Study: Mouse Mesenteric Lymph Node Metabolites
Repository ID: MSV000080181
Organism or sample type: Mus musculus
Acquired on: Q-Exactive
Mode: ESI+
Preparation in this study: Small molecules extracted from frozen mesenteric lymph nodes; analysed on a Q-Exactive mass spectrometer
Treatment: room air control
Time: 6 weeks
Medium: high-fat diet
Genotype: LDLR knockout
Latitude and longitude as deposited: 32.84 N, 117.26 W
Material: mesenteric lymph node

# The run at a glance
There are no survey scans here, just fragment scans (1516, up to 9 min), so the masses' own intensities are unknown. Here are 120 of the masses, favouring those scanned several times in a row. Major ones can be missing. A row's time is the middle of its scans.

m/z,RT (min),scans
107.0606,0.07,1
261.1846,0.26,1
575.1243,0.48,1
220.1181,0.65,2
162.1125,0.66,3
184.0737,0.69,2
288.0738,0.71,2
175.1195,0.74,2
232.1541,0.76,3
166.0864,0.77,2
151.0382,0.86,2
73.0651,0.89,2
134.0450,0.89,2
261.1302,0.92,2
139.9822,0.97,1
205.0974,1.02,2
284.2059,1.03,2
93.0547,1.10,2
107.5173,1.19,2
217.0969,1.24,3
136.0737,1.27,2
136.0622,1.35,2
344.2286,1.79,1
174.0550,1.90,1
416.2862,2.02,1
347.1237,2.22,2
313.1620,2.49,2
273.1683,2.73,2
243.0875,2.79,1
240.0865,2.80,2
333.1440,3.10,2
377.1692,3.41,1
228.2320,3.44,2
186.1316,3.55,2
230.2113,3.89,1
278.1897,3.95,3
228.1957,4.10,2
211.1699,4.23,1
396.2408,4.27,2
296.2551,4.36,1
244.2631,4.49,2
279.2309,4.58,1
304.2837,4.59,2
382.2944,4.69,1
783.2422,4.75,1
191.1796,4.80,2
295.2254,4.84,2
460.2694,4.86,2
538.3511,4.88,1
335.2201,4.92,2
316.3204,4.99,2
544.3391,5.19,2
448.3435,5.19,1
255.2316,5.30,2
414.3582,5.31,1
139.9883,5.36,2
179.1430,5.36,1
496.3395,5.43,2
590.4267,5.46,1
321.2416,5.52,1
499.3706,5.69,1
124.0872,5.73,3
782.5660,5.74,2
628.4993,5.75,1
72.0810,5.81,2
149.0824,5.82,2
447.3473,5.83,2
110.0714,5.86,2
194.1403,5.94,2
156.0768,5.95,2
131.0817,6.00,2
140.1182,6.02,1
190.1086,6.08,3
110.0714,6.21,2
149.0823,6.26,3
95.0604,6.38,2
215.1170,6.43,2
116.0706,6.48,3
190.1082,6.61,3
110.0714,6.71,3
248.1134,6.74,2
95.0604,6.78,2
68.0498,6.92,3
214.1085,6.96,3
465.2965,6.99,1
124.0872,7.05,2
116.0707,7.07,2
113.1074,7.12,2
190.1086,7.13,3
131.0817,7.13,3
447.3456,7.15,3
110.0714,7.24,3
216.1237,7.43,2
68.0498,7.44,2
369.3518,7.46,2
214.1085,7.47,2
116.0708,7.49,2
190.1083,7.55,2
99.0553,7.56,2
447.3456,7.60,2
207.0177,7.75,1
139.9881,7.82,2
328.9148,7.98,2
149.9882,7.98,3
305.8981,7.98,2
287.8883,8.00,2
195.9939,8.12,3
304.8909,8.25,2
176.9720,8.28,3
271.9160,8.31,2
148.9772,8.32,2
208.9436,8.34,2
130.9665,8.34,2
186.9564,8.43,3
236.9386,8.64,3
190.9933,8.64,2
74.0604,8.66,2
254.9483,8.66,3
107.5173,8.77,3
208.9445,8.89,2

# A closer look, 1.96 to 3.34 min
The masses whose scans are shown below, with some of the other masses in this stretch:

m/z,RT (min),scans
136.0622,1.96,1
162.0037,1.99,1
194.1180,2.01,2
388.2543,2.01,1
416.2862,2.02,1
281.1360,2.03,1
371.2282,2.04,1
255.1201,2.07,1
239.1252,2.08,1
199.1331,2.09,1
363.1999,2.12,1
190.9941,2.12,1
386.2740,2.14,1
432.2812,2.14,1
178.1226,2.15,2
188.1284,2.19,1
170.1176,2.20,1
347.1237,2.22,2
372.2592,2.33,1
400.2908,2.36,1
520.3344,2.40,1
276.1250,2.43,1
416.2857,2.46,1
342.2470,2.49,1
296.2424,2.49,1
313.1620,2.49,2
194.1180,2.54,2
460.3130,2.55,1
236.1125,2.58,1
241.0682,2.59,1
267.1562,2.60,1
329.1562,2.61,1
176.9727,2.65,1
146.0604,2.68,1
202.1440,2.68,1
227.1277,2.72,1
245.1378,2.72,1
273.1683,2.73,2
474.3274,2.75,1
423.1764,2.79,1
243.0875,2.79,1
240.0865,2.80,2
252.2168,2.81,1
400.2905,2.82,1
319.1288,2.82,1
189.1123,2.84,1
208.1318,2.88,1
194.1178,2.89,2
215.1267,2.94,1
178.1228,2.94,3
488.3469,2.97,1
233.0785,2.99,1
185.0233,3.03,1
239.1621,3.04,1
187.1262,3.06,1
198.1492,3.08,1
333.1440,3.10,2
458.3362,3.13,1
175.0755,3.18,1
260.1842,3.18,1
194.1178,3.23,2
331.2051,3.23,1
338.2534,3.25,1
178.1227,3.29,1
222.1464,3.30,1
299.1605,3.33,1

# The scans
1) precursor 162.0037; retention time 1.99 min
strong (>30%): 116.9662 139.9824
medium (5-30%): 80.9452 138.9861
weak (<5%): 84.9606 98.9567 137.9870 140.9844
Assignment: Reads as inorganic or metal-containing ion. Estimated probability 0.80.

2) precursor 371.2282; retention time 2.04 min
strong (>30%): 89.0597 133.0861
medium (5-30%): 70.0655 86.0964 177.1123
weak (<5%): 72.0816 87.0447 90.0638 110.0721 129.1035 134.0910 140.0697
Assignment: Best structure, with high confidence: Octaethylene glycol, OCCOCCOCCOCCOCCOCCOCCOCCO (C16H34O9, [M+H]+). Estimated probability 0.91.
Peak formulas, by exact mass:
- 89.0597 C4H9O2+ (piece *CCOCCO)
- 133.0861 C6H13O3+ (piece *CCOCCOCCO)
- 177.1123 C8H17O4+ (piece *CCOCCOCCOCCO)
Ranked candidates for C16H34O9 [M+H]+:
- Octaethylene glycol, OCCOCCOCCOCCOCCOCCOCCOCCO 91%
- something else 9%

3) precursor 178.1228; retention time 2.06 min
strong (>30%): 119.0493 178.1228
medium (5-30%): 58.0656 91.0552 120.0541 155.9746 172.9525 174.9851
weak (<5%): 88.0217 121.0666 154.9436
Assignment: Composition C11H16NO+; not identified further. Estimated probability 0.99. Likely class: Benzene and substituted derivatives.
Peak formulas, by exact mass:
- 58.0656 C3H8N+
- 91.0552 C7H7+ (loss of C4H9NO)
- 119.0493 C8H7O+ (loss of C3H9N)
- 178.1228 precursor
Ranked candidates for C11H16NO [M]+:
- (2-formylphenyl)methyl-trimethylazanium, C[N+](C)(C)Cc1ccccc1C=O 28%
- (3-formylphenyl)methyl-trimethylazanium, C[N+](C)(C)Cc1cccc(C=O)c1 22%
- trimethyl(phenacyl)azanium, C[N+](C)(C)CC(=O)c1ccccc1 10%
- something else 40%

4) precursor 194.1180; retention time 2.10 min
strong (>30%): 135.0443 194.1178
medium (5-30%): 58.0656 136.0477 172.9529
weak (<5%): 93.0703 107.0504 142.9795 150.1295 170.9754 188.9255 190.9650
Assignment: Composition C11H16NO2+; not identified further. Estimated probability 0.99.
Peak formulas, by exact mass:
- 58.0656 C3H8N+
- 107.0504 C7H7O+ (loss of C4H9NO)
- 135.0443 C8H7O2+ (loss of C3H9N)
- 194.1178 precursor
Ranked candidates for C11H16NO2 [M]+:
- (4-carboxyphenyl)methyl-trimethylazanium, C[N+](C)(C)Cc1ccc(C(=O)O)cc1 15%
- C[N+](C)(C)CC(=O)c1ccc(O)cc1 (in silico) 7%
- something else 78%

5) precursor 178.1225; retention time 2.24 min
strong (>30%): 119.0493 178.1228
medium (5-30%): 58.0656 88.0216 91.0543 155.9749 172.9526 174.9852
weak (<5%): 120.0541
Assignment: Composition C11H16NO+; not identified further. Estimated probability 0.99.
Peak formulas, by exact mass:
- 58.0656 C3H8N+
- 91.0543 C7H7+ (loss of C4H9NO)
- 119.0493 C8H7O+ (loss of C3H9N)
- 178.1228 precursor
Ranked candidates for C11H16NO [M]+:
- (2-formylphenyl)methyl-trimethylazanium, C[N+](C)(C)Cc1ccccc1C=O 28%
- (3-formylphenyl)methyl-trimethylazanium, C[N+](C)(C)Cc1cccc(C=O)c1 22%
- trimethyl(phenacyl)azanium, C[N+](C)(C)CC(=O)c1ccccc1 10%
- something else 40%

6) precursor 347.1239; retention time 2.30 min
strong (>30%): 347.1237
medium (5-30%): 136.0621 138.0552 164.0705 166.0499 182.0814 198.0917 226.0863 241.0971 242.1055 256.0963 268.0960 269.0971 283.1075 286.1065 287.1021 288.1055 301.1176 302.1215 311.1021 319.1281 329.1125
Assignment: Ion C17H19N2O6+, likely [M+H]+ of C17H18N2O6; structure open. Estimated probability 0.76.
Peak formulas, by exact mass:
- 136.0621 C4H10NO4+
- 138.0552 C7H8NO2+
- 164.0705 C9H10NO2+
- 166.0499 C8H8NO3+
- 182.0814 C9H12NO3+
- 198.0917 C13H12NO+
- 226.0863 C14H12NO2+
- 241.0971 C14H13N2O2+
- 256.0963 C15H14NO3+ (loss of C2H5NO3)
- 268.0960 C16H14NO3+ (loss of CH5NO3)
- 283.1075 C16H15N2O3+ (loss of CH2O2 + H2O)
- 286.1065 C16H16NO4+ (loss of CH3NO2)
- 287.1021 C15H15N2O4+ (loss of C2H4O2)
- 301.1176 C16H17N2O4+ (loss of CH2O2)
- 311.1021 C17H15N2O4+ (loss of 2 H2O)
- 319.1281 C16H19N2O5+ (loss of CO)
- 329.1125 C17H17N2O5+ (loss of H2O)
- 347.1237 precursor

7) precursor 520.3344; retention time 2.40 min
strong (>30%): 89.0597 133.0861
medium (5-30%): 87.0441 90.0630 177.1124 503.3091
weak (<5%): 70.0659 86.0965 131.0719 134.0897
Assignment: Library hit: undecaethylene glycol; C22H46O12; [M+NH4]+; O(CCO)CCOCCOCCOCCOCCOCCOCCOCCOCCOCCO.
Peak formulas, by exact mass:
- 87.0441 C4H7O2+
- 89.0597 C4H9O2+ (piece *CCOCCO)
- 133.0861 C6H13O3+ (piece *CCOCCOCCO)
- 177.1124 C8H17O4+ (piece *CCOCCOCCOCCO)
- 503.3091 C22H47O12+ (loss of NH3)

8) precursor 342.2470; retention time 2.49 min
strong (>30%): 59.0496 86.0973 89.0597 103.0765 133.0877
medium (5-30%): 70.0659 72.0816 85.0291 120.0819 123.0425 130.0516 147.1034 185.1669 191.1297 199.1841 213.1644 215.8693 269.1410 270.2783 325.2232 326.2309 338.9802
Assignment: Composition C15H36NO7+; not identified further. Estimated probability 1.00.
Peak formulas, by exact mass:
- 59.0496 C3H7O+
- 85.0291 C4H5O2+
- 89.0597 C4H9O2+
- 103.0765 C5H11O2+
- 325.2232 C15H33O7+ (loss of NH3)

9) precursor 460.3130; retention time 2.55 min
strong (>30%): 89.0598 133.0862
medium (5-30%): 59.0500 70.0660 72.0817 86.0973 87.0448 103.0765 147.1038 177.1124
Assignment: Ion C20H46NO10+, likely [M+NH4]+ of C20H42O10; structure open. Estimated probability 0.97. Likely class: Organooxygen compounds.
Peak formulas, by exact mass:
- 59.0500 C3H7O+
- 87.0448 C4H7O2+
- 89.0598 C4H9O2+
- 103.0765 C5H11O2+
- 133.0862 C6H13O3+
- 177.1124 C8H17O4+
Ranked candidates for C20H42O10 [M+NH4]+:
- CC(O)COC(C)COCCOCCOCCOCCOCCOCCOCCO (in silico) 9%
- CC(CO)OCC(C)OCCOCCOCCOCCOCCOCCOCCO (in silico) 6%
- something else 85%

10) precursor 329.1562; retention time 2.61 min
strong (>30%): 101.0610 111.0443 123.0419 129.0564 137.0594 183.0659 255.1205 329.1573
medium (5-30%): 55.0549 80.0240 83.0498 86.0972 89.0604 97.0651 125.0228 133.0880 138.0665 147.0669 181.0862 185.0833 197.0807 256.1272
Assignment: By mass alone: 101.0610 C5H9O2+, 89.0604 C4H9O2+, 86.0972 C5H12N+, 55.0549 C4H7+. Possible markers: 86.0972 (leucine or isoleucine immonium). No formula scored well. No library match.

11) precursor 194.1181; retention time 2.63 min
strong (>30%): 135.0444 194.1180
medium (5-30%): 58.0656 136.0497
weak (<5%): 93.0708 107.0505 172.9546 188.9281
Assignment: Composition C11H16NO2+; not identified further. Estimated probability 0.99.
Peak formulas, by exact mass:
- 58.0656 C3H8N+
- 93.0708 C7H9+
- 107.0505 C7H7O+ (loss of C4H9NO)
- 135.0444 C8H7O2+ (loss of C3H9N)
- 194.1180 precursor
Ranked candidates for C11H16NO2 [M]+:
- (4-carboxyphenyl)methyl-trimethylazanium, C[N+](C)(C)Cc1ccc(C(=O)O)cc1 15%
- C[N+](C)(C)CC(=O)c1ccc(O)cc1 (in silico) 7%
- something else 78%

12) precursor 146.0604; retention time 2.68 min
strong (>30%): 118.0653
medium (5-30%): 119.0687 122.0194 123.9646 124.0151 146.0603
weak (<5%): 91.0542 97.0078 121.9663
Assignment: Composition C9H8NO+; not identified further. Estimated probability 1.00.
Peak formulas, by exact mass:
- 91.0542 C7H7+ (loss of C2HNO)
- 118.0653 C8H8N+ (loss of CO)
- 146.0603 precursor

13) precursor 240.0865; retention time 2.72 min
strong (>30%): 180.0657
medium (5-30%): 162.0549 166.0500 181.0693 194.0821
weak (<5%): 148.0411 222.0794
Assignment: Composition C11H14NO5+; not identified further. Estimated probability 1.00.
Peak formulas, by exact mass:
- 162.0549 C9H8NO2+ (loss of C2H6O3)
- 166.0500 C8H8NO3+ (loss of C3H6O2)
- 180.0657 C9H10NO3+ (loss of C2H4O2)
- 194.0821 C10H12NO3+ (loss of CH2O2)

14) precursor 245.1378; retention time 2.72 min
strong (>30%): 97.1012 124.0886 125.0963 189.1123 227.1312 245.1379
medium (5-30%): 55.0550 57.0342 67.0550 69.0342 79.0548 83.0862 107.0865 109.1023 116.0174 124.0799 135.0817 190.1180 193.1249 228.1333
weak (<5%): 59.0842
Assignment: Composition C12H21O5+; not identified further. Estimated probability 0.99.
Peak formulas, by exact mass:
- 55.0550 C4H7+
- 57.0342 C3H5O+
- 59.0842 C4H11+
- 67.0550 C5H7+
- 69.0342 C4H5O+
- 79.0548 C6H7+
- 83.0862 C6H11+
- 97.1012 C7H13+
- 107.0865 C8H11+
- 109.1023 C8H13+
- 125.0963 C8H13O+
- 135.0817 C9H11O+
- 189.1123 C9H17O4+ (loss of C3H4O)
- 245.1379 precursor

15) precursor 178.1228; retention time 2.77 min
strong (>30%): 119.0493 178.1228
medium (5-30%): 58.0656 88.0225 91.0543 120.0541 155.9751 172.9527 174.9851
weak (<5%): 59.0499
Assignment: Composition C11H16NO+; not identified further. Estimated probability 1.00.
Peak formulas, by exact mass:
- 58.0656 C3H8N+
- 91.0543 C7H7+ (loss of C4H9NO)
- 119.0493 C8H7O+ (loss of C3H9N)
- 178.1228 precursor
Ranked candidates for C11H16NO [M]+:
- (3-formylphenyl)methyl-trimethylazanium, C[N+](C)(C)Cc1cccc(C=O)c1 34%
- (2-formylphenyl)methyl-trimethylazanium, C[N+](C)(C)Cc1ccccc1C=O 27%
- trimethyl(phenacyl)azanium, C[N+](C)(C)CC(=O)c1ccccc1 16%
- (4-formylphenyl)methyl-trimethylazanium, C[N+](C)(C)Cc1ccc(C=O)cc1 4%
- something else 19%

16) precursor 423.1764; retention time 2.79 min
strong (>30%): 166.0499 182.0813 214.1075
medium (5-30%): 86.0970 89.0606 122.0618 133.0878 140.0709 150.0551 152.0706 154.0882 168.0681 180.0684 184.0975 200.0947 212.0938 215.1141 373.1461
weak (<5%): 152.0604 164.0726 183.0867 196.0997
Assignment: By mass alone: 89.0606 C4H9O2+, 86.0970 C5H12N+. Possible markers: 89.0606 (polyethylene glycol unit). No formula scored well. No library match.

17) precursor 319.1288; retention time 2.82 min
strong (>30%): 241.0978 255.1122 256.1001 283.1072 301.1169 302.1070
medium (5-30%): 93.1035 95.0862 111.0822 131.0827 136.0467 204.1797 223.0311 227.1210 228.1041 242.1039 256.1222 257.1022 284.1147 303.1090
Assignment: Ion C16H19N2O5+, likely [M+H]+ of C16H18N2O5; structure open. Estimated probability 0.95.
Peak formulas, by exact mass:
- 95.0862 C7H11+
- 131.0827 C5H11N2O2+
- 228.1041 C14H14NO2+ (loss of C2H5NO3)
- 241.0978 C14H13N2O2+ (loss of C2H6O3)
- 255.1122 C15H15N2O2+ (loss of CH2O2 + H2O)
- 283.1072 C16H15N2O3+ (loss of 2 H2O)
- 301.1169 C16H17N2O4+ (loss of H2O)
Ranked candidates for C16H18N2O5 [M+H]+:
- C=CC1=C(C)C(=O)NC1(O)C=C1NC(=O)C(CCC(=O)O)=C1C 7%
- C=CC1=C(C)C(O)(C=C2NC(=O)C(CCC(=O)O)=C2C)NC1=O 6%
- something else 87%

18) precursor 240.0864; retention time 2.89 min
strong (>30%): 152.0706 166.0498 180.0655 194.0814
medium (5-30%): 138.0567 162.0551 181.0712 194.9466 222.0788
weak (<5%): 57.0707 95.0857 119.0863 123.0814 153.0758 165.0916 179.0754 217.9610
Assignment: Composition C11H14NO5+; not identified further. Estimated probability 1.00.
Peak formulas, by exact mass:
- 152.0706 C8H10NO2+ (loss of C3H4O3)
- 162.0551 C9H8NO2+ (loss of C2H6O3)
- 166.0498 C8H8NO3+ (loss of C3H6O2)
- 180.0655 C9H10NO3+ (loss of C2H4O2)
- 194.0814 C10H12NO3+ (loss of CH2O2)

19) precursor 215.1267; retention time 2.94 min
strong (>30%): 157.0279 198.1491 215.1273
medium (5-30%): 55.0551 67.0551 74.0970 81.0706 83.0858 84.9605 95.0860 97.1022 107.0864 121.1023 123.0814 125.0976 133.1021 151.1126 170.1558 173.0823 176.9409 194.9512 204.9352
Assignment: Best ion formula, uncertain: C11H19O4+. The call may need more than this one scan.

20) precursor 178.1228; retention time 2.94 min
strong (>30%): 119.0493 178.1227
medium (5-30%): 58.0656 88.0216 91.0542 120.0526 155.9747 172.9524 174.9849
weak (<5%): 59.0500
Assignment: Composition C11H16NO+; not identified further. Estimated probability 1.00.
Peak formulas, by exact mass:
- 58.0656 C3H8N+
- 59.0500 C3H7O+
- 91.0542 C7H7+ (loss of C4H9NO)
- 119.0493 C8H7O+ (loss of C3H9N)
- 178.1227 precursor
Ranked candidates for C11H16NO [M]+:
- (3-formylphenyl)methyl-trimethylazanium, C[N+](C)(C)Cc1cccc(C=O)c1 34%
- (2-formylphenyl)methyl-trimethylazanium, C[N+](C)(C)Cc1ccccc1C=O 27%
- trimethyl(phenacyl)azanium, C[N+](C)(C)CC(=O)c1ccccc1 16%
- (4-formylphenyl)methyl-trimethylazanium, C[N+](C)(C)Cc1ccc(C=O)cc1 4%
- something else 19%

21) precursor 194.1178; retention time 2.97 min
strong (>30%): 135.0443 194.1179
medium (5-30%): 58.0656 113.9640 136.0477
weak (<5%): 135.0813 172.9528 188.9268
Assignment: Composition C11H16NO2+; not identified further. Estimated probability 0.99.
Peak formulas, by exact mass:
- 58.0656 C3H8N+
- 135.0443 C8H7O2+ (loss of C3H9N)
- 194.1179 precursor
Ranked candidates for C11H16NO2 [M]+:
- (4-carboxyphenyl)methyl-trimethylazanium, C[N+](C)(C)Cc1ccc(C(=O)O)cc1 15%
- C[N+](C)(C)CC(=O)c1ccc(O)cc1 (in silico) 7%
- something else 78%

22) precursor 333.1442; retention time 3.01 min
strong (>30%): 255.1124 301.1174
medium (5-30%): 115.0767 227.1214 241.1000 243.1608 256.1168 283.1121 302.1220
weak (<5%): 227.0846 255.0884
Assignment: Ion C17H21N2O5+, likely [M+H]+ of C17H20N2O5; structure open. Estimated probability 0.98.
Peak formulas, by exact mass:
- 115.0767 C6H11O2+
- 255.1124 C15H15N2O2+ (loss of C2H6O3)
- 301.1174 C16H17N2O4+ (loss of CH4O)

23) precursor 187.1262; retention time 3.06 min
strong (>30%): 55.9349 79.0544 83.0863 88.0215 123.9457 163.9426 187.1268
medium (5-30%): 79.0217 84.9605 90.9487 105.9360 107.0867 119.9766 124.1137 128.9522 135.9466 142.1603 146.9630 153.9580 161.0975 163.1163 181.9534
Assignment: Best ion formula, uncertain: C9H19N2S+. The call may need more than this one scan.

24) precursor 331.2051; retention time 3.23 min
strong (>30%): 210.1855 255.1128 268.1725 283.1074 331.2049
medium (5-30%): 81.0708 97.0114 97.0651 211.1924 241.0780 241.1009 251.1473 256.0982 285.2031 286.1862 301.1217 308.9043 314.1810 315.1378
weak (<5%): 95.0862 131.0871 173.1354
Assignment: Best ion formula, uncertain: C16H31N2O3S+. Estimated probability 0.88.
Peak formulas, by exact mass:
- 81.0708 C6H9+
- 95.0862 C7H11+
- 97.0114 C5H5S+
- 97.0651 C6H9O+
- 131.0871 C10H11+
- 173.1354 C10H21S+
- 210.1855 C13H24NO+
- 251.1473 C15H23OS+
- 268.1725 C15H26NOS+ (loss of CH5NO2)
- 286.1862 C15H28NO2S+ (loss of CH3NO)
- 314.1810 C16H28NO3S+ (loss of NH3)
- 331.2049 precursor

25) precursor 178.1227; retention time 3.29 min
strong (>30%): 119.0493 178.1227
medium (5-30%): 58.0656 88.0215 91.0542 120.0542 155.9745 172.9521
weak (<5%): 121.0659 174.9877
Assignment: Composition C11H16NO+; not identified further. Estimated probability 1.00.
Peak formulas, by exact mass:
- 58.0656 C3H8N+
- 91.0542 C7H7+ (loss of C4H9NO)
- 119.0493 C8H7O+ (loss of C3H9N)
- 121.0659 C8H9O+ (loss of C3H7N)
- 178.1227 precursor
Ranked candidates for C11H16NO [M]+:
- (3-formylphenyl)methyl-trimethylazanium, C[N+](C)(C)Cc1cccc(C=O)c1 34%
- (2-formylphenyl)methyl-trimethylazanium, C[N+](C)(C)Cc1ccccc1C=O 27%
- trimethyl(phenacyl)azanium, C[N+](C)(C)CC(=O)c1ccccc1 16%
- (4-formylphenyl)methyl-trimethylazanium, C[N+](C)(C)Cc1ccc(C=O)cc1 4%
- something else 19%

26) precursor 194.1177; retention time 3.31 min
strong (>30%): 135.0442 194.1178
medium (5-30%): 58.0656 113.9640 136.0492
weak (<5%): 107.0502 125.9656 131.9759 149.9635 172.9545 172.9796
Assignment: Composition C11H16NO2+; not identified further. Estimated probability 0.99.
Peak formulas, by exact mass:
- 58.0656 C3H8N+
- 107.0502 C7H7O+ (loss of C4H9NO)
- 135.0442 C8H7O2+ (loss of C3H9N)
- 194.1178 precursor
Ranked candidates for C11H16NO2 [M]+:
- (4-carboxyphenyl)methyl-trimethylazanium, C[N+](C)(C)Cc1ccc(C(=O)O)cc1 15%
- C[N+](C)(C)CC(=O)c1ccc(O)cc1 (in silico) 7%
- something else 78%

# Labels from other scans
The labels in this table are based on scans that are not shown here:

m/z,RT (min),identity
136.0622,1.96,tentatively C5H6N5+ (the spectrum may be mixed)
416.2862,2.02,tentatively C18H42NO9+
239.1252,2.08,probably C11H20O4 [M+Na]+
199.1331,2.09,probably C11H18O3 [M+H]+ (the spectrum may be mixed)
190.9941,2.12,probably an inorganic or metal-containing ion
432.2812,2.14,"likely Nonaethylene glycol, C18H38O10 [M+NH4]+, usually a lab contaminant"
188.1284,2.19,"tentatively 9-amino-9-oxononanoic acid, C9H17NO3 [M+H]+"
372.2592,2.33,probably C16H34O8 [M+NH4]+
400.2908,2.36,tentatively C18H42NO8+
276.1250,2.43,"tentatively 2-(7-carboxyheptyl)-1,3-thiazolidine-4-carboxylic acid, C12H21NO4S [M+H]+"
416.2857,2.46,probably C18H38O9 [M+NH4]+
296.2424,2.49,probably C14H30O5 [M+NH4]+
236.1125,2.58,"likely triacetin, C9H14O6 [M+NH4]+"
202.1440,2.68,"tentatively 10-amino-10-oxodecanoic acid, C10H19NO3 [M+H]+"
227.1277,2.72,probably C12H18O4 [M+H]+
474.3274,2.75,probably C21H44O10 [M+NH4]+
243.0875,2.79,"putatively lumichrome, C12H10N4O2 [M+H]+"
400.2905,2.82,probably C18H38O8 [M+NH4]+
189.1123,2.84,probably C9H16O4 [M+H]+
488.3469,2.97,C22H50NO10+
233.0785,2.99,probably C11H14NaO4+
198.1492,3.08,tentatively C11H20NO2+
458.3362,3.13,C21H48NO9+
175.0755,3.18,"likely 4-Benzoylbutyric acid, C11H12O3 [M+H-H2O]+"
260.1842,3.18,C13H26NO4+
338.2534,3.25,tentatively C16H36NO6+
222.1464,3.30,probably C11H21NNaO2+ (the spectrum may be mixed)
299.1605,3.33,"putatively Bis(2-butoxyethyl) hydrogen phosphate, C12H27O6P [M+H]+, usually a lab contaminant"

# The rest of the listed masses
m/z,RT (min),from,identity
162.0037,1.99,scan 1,probably an inorganic or metal-containing ion
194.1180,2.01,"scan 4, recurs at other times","C11H16NO2+ (perhaps background, or a peak's tail)"
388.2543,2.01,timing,"probably [M+NH4]+ of the molecule that gives 371.2282 (Octaethylene glycol), usually a lab contaminant"
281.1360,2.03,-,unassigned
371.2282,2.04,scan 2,"Octaethylene glycol, C16H34O9 [M+H]+, usually a lab contaminant"
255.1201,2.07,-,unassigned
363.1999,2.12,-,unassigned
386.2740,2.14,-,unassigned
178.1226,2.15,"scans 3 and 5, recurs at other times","C11H16NO+ (perhaps background, or a peak's tail)"
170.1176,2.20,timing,probably [M+H-H2O]+ of the molecule that gives 188.1284 (tentatively 9-amino-9-oxononanoic acid)
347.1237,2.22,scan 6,probably C17H18N2O6 [M+H]+
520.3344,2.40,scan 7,"putatively undecaethylene glycol, C22H46O12 [M+NH4]+, usually a lab contaminant"
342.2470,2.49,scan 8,C15H36NO7+
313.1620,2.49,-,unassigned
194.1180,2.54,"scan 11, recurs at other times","C11H16NO2+ (perhaps background, or a peak's tail)"
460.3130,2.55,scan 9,probably C20H42O10 [M+NH4]+
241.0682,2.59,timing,probably [M+Na]+ of the molecule that gives 236.1125 (likely triacetin)
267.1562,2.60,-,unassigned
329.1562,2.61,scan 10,unassigned
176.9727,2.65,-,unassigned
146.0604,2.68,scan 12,C9H8NO+
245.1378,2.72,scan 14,C12H21O5+
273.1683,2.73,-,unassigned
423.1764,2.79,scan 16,unassigned
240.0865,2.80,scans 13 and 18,C11H14NO5+
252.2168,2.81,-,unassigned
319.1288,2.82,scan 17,probably C16H18N2O5 [M+H]+
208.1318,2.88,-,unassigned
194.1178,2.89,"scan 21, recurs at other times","C11H16NO2+ (perhaps background, or a peak's tail)"
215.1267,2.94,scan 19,tentatively C11H19O4+
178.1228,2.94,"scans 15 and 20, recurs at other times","C11H16NO+ (perhaps background, or a peak's tail)"
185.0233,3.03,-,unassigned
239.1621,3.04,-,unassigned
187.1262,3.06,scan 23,tentatively C9H19N2S+
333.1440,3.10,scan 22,probably C17H20N2O5 [M+H]+
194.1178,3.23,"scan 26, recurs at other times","C11H16NO2+ (perhaps background, or a peak's tail)"
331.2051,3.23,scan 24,tentatively C16H31N2O3S+
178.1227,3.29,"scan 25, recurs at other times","C11H16NO+ (perhaps background, or a peak's tail)"

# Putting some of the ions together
- At 2.04 min, 2 masses probably come from one molecule, Octaethylene glycol (C16H34O9), usually a lab contaminant: 371.2282 [M+H]+ and 388.2543 [M+NH4]+.
- At 2.19 min, 2 masses probably come from one molecule, tentatively 9-amino-9-oxononanoic acid (C9H17NO3): 188.1284 [M+H]+ and 170.1176 [M+H-H2O]+.
- At 2.58 min, 2 masses probably come from one molecule, likely triacetin (C9H14O6): 236.1125 [M+NH4]+ and 241.0682 [M+Na]+.